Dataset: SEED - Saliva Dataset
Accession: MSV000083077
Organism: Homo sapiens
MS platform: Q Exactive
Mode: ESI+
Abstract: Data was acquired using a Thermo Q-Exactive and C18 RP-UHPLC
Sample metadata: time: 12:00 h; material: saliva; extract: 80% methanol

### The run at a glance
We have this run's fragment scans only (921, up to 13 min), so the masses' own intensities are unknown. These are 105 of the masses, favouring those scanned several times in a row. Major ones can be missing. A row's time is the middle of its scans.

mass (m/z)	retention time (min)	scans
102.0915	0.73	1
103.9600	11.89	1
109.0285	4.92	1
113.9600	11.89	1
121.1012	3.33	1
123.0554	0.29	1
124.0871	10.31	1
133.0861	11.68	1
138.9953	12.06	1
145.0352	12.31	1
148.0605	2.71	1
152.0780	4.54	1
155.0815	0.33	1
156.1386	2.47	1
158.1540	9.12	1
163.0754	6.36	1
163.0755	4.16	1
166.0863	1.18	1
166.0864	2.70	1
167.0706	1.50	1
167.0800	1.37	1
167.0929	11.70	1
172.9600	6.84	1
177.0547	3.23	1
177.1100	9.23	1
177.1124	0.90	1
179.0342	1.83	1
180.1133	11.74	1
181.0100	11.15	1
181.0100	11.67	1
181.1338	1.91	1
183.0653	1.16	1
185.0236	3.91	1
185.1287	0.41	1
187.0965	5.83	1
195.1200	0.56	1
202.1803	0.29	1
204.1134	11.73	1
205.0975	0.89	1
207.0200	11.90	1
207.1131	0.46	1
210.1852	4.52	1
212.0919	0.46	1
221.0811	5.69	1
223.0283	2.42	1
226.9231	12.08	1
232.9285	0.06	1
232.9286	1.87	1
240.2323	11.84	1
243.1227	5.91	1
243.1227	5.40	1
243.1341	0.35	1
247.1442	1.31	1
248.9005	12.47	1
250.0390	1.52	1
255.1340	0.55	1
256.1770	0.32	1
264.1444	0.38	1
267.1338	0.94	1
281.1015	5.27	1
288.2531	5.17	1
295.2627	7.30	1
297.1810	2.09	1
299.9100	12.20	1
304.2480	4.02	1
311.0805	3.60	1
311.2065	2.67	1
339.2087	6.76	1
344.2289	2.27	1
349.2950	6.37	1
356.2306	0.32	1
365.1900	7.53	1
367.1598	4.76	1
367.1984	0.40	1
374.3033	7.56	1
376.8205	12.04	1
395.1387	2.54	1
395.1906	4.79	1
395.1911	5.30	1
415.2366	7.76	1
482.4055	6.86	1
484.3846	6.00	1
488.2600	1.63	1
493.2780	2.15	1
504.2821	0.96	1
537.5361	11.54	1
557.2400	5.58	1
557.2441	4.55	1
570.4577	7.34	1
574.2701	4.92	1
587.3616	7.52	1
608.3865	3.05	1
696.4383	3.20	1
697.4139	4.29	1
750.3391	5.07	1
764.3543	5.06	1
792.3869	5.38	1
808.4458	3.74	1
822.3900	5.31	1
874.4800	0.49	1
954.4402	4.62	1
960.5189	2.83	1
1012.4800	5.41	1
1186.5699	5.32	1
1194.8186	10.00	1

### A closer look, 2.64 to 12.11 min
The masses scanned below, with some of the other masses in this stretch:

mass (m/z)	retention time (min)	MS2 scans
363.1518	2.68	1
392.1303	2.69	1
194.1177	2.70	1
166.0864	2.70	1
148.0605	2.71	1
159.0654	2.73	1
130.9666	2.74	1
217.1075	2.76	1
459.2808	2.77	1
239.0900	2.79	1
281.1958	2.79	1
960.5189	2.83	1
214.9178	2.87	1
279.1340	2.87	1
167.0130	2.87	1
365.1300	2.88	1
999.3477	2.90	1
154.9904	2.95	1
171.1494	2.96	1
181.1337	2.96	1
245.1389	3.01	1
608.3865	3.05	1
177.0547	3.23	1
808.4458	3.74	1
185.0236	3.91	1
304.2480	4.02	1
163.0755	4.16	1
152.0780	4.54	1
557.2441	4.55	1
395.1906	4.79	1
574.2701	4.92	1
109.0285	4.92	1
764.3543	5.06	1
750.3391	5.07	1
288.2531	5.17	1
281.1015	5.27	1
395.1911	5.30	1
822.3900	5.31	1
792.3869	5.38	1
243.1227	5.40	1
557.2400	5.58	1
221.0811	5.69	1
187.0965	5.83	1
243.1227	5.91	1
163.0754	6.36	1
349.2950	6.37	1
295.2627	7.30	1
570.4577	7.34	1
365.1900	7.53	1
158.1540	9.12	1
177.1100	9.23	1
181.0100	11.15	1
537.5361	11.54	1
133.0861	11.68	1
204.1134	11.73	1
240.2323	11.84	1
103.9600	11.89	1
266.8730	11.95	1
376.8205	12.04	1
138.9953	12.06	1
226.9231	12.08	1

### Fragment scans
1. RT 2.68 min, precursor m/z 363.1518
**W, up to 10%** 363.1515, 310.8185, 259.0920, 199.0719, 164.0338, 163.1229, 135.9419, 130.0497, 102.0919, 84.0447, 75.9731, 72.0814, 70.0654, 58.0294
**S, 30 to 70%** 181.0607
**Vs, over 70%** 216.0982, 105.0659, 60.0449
Tentatively Ser-Gln-Glu, NC(=O)CCC(NC(=O)C(N)CO)C(=O)NC(CCC(=O)O)C(=O)O or a related isomer (C13H22N4O8, [M+H]+). Confidence 0.52.
Annotated peaks:
- 363.1515 = C13H23N4O8+ (precursor)
- 259.0920 = C10H15N2O6+
- 216.0982 = C8H14N3O4+
- 199.0719 = C8H11N2O4+
- 181.0607 = C8H9N2O3+
- 164.0338 = C8H6NO3+
- 163.1229 = C10H15N2+
- 130.0497 = C5H8NO3+
- 105.0659 = C3H9N2O2+
- 102.0919 = C5H12NO+
- 84.0447 = C4H6NO+
- 72.0814 = C4H10N+
- 70.0654 = C4H8N+
- 60.0449 = C2H6NO+
- 58.0294 = C2H4NO+

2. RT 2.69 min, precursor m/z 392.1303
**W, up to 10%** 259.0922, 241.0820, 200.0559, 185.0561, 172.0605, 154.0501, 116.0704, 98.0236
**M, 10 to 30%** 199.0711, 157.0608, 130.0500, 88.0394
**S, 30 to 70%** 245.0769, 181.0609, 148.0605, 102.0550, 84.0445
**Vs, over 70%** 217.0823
Tentatively Asp-Glu-Glu, NC(CC(=O)O)C(=O)NC(CCC(=O)O)C(=O)NC(CCC(=O)O)C(=O)O or a related isomer (C14H21N3O10, [M+H]+). Confidence 0.51.
Candidates for C14H21N3O10 [M+H]+, with the chance of each:
- Asp-Glu-Glu, NC(CC(=O)O)C(=O)NC(CCC(=O)O)C(=O)NC(CCC(=O)O)C(=O)O 0.29
- something else 0.71
Annotated peaks:
- 259.0922 = C10H15N2O6+
- 245.0769 = C9H13N2O6+
- 241.0820 = C10H13N2O5+
- 217.0823 = C8H13N2O5+
- 200.0559 = C8H10NO5+
- 199.0711 = C8H11N2O4+
- 185.0561 = C7H9N2O4+
- 181.0609 = C8H9N2O3+
- 172.0605 = C7H10NO4+
- 157.0608 = C6H9N2O3+
- 154.0501 = C7H8NO3+
- 148.0605 = C5H10NO4+
- 130.0500 = C5H8NO3+
- 116.0704 = C5H10NO2+
- 102.0550 = C4H8NO2+
- 98.0236 = C4H4NO2+
- 88.0394 = C3H6NO2+
- 84.0445 = C4H6NO+

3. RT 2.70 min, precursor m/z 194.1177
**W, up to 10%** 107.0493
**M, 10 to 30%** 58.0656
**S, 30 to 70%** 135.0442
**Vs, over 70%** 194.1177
Tentatively (4-carboxyphenyl)methyl-trimethylazanium, C[N+](C)(C)Cc1ccc(C(=O)O)cc1 (C11H16NO2, [M]+). Confidence 0.58.
Candidates for C11H16NO2 [M]+, with the chance of each:
- (4-carboxyphenyl)methyl-trimethylazanium, C[N+](C)(C)Cc1ccc(C(=O)O)cc1 0.58
- (3-carboxyphenyl)methyl-trimethylazanium, C[N+](C)(C)Cc1cccc(C(=O)O)c1 0.06
- something else 0.36
Annotated peaks:
- 194.1177 = C11H16NO2+ (precursor)
- 135.0442 = C8H7O2+ (loss of C3H9N)
- 107.0493 = C7H7O+ (loss of C4H9NO)
- 58.0656 = C3H8N+

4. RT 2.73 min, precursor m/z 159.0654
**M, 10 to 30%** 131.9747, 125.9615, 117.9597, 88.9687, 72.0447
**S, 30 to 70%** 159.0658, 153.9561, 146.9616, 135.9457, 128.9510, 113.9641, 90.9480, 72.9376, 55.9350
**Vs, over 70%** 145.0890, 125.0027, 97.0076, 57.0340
Tentative composition C7H11O4+. This scan alone may not settle the call. Some main peaks are unassigned, so the spectrum may be mixed.

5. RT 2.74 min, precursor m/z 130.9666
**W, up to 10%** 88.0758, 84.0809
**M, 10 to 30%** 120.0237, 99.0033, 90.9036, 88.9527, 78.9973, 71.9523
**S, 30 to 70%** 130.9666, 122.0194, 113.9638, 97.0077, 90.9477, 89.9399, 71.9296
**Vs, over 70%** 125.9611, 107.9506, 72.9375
Likely iron adduct ion: FeC2H5NO2+. Confidence 0.97.

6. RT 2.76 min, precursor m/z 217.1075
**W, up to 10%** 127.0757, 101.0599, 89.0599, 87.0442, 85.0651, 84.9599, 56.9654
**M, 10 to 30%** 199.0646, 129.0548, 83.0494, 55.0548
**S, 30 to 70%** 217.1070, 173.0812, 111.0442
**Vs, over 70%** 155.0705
Tentatively Lactone G (AA-DEG), O=C1CCCCC(=O)OCCOCCO1 (C10H16O5, [M+H]+). Confidence 0.61.
Candidates for C10H16O5 [M+H]+, with the chance of each:
- Lactone G (AA-DEG), O=C1CCCCC(=O)OCCOCCO1 0.61
- something else 0.39
Annotated peaks:
- 217.1070 = C10H17O5+ (precursor)
- 173.0812 = C8H13O4+ (loss of C2H4O)
- 155.0705 = C8H11O3+ (loss of C2H6O2)
- 129.0548 = C6H9O3+ (loss of C4H8O2)
- 127.0757 = C7H11O2+ (loss of C3H6O3)
- 111.0442 = C6H7O2+
- 101.0599 = C5H9O2+
- 87.0442 = C4H7O2+
- 85.0651 = C5H9O+
- 83.0494 = C5H7O+
- 55.0548 = C4H7+

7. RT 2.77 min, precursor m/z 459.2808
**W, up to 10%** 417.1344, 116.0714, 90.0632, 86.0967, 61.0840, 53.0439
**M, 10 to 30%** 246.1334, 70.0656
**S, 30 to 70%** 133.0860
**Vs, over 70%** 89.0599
Small ions: 133.0860 C6H13O3+, 116.0714 C5H10NO2+, 89.0599 C4H9O2+, 86.0967 C5H12N+, 70.0656 C4H8N+.

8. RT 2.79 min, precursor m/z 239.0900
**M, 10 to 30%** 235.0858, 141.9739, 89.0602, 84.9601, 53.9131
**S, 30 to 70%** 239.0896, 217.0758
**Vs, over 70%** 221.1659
The ion is C10H16NaO5+. Another ion of the same compound would help confirm this.

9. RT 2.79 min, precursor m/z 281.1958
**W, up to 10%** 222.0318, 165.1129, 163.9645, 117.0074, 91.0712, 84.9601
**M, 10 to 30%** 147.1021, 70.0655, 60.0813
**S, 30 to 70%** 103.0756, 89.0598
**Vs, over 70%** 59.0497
Small ions: 147.1021 C7H15O3+, 103.0756 C5H11O2+, 89.0598 C4H9O2+, 70.0655 C4H8N+, 60.0813 C3H10N+, 59.0497 C3H7O+.

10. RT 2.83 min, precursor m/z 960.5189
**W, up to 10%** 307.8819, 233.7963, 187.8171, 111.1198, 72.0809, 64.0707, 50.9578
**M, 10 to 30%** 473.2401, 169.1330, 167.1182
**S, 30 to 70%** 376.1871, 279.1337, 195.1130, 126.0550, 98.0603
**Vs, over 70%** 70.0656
Tentative composition C49H70N9O11+. Confidence 0.58.
Annotated peaks:
- 279.1337 = C14H19N2O4+
- 195.1130 = C10H15N2O2+
- 169.1330 = C9H17N2O+
- 167.1182 = C9H15N2O+
- 126.0550 = C6H8NO2+
- 98.0603 = C5H8NO+
- 72.0809 = C4H10N+
- 70.0656 = C4H8N+

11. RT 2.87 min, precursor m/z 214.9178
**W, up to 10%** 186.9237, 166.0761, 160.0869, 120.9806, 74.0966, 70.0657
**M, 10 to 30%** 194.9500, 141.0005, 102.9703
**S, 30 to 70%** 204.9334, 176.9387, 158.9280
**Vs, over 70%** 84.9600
Reads as inorganic or metal-containing ion. Confidence 0.80.

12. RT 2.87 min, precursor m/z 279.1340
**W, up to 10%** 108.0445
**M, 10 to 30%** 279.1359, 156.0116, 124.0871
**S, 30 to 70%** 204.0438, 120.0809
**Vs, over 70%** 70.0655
Likely prolyltyrosine, O=C(O)C(Cc1ccc(O)cc1)NC(=O)C1CCCN1 or a close isomer (C14H18N2O4, [M+H]+). Confidence 0.72. Class: Carboxylic acids and derivatives.
Annotated peaks:
- 279.1359 = C14H19N2O4+ (precursor)
- 120.0809 = C8H10N+
- 108.0445 = C6H6NO+
- 70.0655 = C4H8N+

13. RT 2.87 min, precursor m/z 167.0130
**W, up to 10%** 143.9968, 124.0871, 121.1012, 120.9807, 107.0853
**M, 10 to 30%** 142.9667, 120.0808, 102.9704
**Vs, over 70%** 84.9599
Likely calcium adduct ion: CaC5H7N2O2+. Confidence 0.86.

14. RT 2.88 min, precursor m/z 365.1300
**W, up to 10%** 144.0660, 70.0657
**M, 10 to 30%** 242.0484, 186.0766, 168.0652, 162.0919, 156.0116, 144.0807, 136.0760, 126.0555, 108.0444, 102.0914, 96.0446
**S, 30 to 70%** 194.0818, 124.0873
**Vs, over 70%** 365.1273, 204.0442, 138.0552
Ion C16H21N4O4S+, likely [M+H]+ of C16H20N4O4S; structure open. Confidence 0.83. Class: Benzene and substituted derivatives. This scan alone may not settle the call.
Annotated peaks:
- 365.1273 = C16H21N4O4S+ (precursor)
- 242.0484 = C10H12NO4S+
- 194.0818 = C10H12NO3+
- 186.0766 = C8H12NO4+
- 168.0652 = C8H10NO3+
- 162.0919 = C10H12NO+
- 156.0116 = C6H6NO2S+
- 144.0807 = C10H10N+
- 144.0660 = C6H10NO3+
- 138.0552 = C7H8NO2+
- 136.0760 = C8H10NO+
- 126.0555 = C6H8NO2+
- 124.0873 = C6H10N3+
- 108.0444 = C6H6NO+
- 102.0914 = C5H12NO+
- 96.0446 = C5H6NO+
- 70.0657 = C4H8N+

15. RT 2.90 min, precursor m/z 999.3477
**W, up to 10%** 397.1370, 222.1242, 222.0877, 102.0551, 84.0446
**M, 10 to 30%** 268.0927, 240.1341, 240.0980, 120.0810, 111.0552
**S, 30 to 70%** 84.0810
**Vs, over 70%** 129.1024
Small ions: 129.1024 C6H13N2O+, 120.0810 C8H10N+, 111.0552 C5H7N2O+, 102.0551 C4H8NO2+, 84.0810 C5H10N+, 84.0446 C4H6NO+.

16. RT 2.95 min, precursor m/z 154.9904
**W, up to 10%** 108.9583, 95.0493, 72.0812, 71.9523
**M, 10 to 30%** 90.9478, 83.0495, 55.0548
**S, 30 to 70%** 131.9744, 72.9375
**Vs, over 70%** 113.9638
Reads as inorganic or metal-containing ion. Confidence 0.80.

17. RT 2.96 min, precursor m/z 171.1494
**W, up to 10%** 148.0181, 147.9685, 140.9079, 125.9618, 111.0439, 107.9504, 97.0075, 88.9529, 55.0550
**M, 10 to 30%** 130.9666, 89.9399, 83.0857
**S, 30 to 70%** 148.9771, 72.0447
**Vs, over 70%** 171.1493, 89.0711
Tentatively 3-Cyclohexyl-1,1-dimethylurea, CN(C)C(=O)NC1CCCCC1 (C9H18N2O, [M+H]+). Confidence 0.59.
Candidates for C9H18N2O [M+H]+, with the chance of each:
- 3-Cyclohexyl-1,1-dimethylurea, CN(C)C(=O)NC1CCCCC1 0.59
- something else 0.41
Annotated peaks:
- 171.1493 = C9H19N2O+ (precursor)
- 89.0711 = C3H9N2O+ (loss of C6H10)
- 83.0857 = C6H11+ (loss of C3H8N2O)
- 72.0447 = C3H6NO+ (loss of C6H13N)
- 55.0550 = C4H7+

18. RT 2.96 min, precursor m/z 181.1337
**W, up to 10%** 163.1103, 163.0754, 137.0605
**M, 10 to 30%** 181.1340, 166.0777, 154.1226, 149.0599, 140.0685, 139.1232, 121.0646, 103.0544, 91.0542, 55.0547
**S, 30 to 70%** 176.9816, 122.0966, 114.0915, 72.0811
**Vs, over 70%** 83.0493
Ion C10H17N2O+, likely [M+H]+ of C10H16N2O; structure open. Confidence 0.84.
Candidates for C10H16N2O [M+H]+, with the chance of each:
- CC(=O)NCCCCn1cccc1 (in silico) 0.18
- something else 0.82
Annotated peaks:
- 181.1340 = C10H17N2O+ (precursor)
- 154.1226 = C9H16NO+ (loss of HCN)
- 139.1232 = C8H15N2+ (loss of C2H2O)
- 122.0966 = C8H12N+ (loss of C2H5NO)
- 121.0646 = C8H9O+ (loss of C2H8N2)
- 114.0915 = C6H12NO+ (loss of C4H5N)
- 103.0544 = C8H7+
- 91.0542 = C7H7+ (loss of C3H10N2O)
- 83.0493 = C5H7O+ (loss of C5H10N2)
- 72.0811 = C4H10N+
- 55.0547 = C4H7+

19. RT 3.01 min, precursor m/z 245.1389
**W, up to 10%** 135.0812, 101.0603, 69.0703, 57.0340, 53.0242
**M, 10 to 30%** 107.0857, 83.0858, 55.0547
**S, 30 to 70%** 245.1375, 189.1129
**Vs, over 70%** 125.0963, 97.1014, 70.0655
Neutral losses: C6H10O5 to 83.0858. Small ions: 125.0963 C8H13O+, 107.0857 C8H11+, 101.0603 C5H9O2+, 97.1014 C7H13+, 83.0858 C6H11+, 70.0655 C4H8N+, 57.0340 C3H5O+, 55.0547 C4H7+.

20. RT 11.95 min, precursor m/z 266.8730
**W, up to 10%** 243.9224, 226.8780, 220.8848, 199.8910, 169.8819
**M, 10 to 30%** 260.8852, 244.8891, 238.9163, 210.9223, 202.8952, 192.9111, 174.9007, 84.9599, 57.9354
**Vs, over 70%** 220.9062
Reads as inorganic or metal-containing ion. Confidence 0.80.

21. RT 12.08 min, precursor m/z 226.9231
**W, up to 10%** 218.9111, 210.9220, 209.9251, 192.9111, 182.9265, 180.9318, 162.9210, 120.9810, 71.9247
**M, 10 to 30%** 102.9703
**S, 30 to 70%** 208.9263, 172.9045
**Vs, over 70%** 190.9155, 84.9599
Reads as inorganic or metal-containing ion. Confidence 0.65.

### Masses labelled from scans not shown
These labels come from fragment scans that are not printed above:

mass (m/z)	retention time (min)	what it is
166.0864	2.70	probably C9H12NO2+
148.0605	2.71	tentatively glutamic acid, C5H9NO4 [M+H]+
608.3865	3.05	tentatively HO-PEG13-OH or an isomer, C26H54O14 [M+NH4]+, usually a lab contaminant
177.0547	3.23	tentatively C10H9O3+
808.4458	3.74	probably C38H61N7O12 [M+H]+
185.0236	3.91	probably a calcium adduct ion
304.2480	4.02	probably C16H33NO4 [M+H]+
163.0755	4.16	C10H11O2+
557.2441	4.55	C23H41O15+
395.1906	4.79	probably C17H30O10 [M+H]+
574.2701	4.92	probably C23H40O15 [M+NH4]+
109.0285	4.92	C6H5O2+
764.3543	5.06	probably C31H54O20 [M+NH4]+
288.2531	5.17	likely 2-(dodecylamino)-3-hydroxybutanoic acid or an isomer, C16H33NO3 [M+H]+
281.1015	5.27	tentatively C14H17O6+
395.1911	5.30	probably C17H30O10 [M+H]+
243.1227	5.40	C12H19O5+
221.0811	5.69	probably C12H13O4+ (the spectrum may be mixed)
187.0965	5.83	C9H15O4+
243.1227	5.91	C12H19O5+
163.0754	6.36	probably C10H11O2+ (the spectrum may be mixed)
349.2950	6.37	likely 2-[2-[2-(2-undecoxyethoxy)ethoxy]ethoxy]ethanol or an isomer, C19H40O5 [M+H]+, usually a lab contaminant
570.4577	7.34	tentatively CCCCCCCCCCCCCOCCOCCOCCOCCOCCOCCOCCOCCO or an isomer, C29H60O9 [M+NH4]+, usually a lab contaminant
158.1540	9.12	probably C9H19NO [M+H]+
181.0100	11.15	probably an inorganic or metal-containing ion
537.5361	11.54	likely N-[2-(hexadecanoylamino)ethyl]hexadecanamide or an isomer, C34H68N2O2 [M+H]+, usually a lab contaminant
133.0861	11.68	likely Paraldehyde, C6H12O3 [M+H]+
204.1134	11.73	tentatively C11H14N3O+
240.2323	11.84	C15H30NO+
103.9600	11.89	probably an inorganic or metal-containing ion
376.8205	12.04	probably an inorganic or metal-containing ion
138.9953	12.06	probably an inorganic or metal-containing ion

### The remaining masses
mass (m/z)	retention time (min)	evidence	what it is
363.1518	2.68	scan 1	tentatively Ser-Gln-Glu or an isomer, C13H22N4O8 [M+H]+
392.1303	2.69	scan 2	tentatively Asp-Glu-Glu or an isomer, C14H21N3O10 [M+H]+
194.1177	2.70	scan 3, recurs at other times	tentatively (4-carboxyphenyl)methyl-trimethylazanium, C11H16NO2 [M]+, usually a lab contaminant (perhaps background, or a peak's tail)
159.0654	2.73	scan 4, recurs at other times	tentatively C7H11O4+ (the spectrum may be mixed) (perhaps background, or a peak's tail)
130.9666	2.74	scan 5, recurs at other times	probably an iron adduct ion (perhaps background, or a peak's tail)
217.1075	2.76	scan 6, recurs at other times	tentatively Lactone G (AA-DEG), C10H16O5 [M+H]+, usually a lab contaminant (perhaps background, or a peak's tail)
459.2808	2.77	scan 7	unknown
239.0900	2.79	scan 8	probably C10H16NaO5+
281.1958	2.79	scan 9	unknown
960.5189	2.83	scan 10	tentatively C49H70N9O11+
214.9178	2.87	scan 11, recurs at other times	probably an inorganic or metal-containing ion (perhaps background, or a peak's tail)
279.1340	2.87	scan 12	likely prolyltyrosine or an isomer, C14H18N2O4 [M+H]+
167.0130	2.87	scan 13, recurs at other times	probably a calcium adduct ion (perhaps background, or a peak's tail)
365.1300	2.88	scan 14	probably C16H20N4O4S [M+H]+
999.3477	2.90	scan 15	unknown
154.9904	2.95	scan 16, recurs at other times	probably an inorganic or metal-containing ion (perhaps background, or a peak's tail)
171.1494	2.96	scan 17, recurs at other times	tentatively 3-Cyclohexyl-1,1-dimethylurea, C9H18N2O [M+H]+ (perhaps background, or a peak's tail)
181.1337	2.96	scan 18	probably C10H16N2O [M+H]+
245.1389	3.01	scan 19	unknown
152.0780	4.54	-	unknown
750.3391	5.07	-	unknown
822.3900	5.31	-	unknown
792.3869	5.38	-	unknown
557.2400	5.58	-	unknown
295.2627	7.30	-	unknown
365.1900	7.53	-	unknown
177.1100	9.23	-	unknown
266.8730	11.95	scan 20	probably an inorganic or metal-containing ion
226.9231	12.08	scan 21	probably an inorganic or metal-containing ion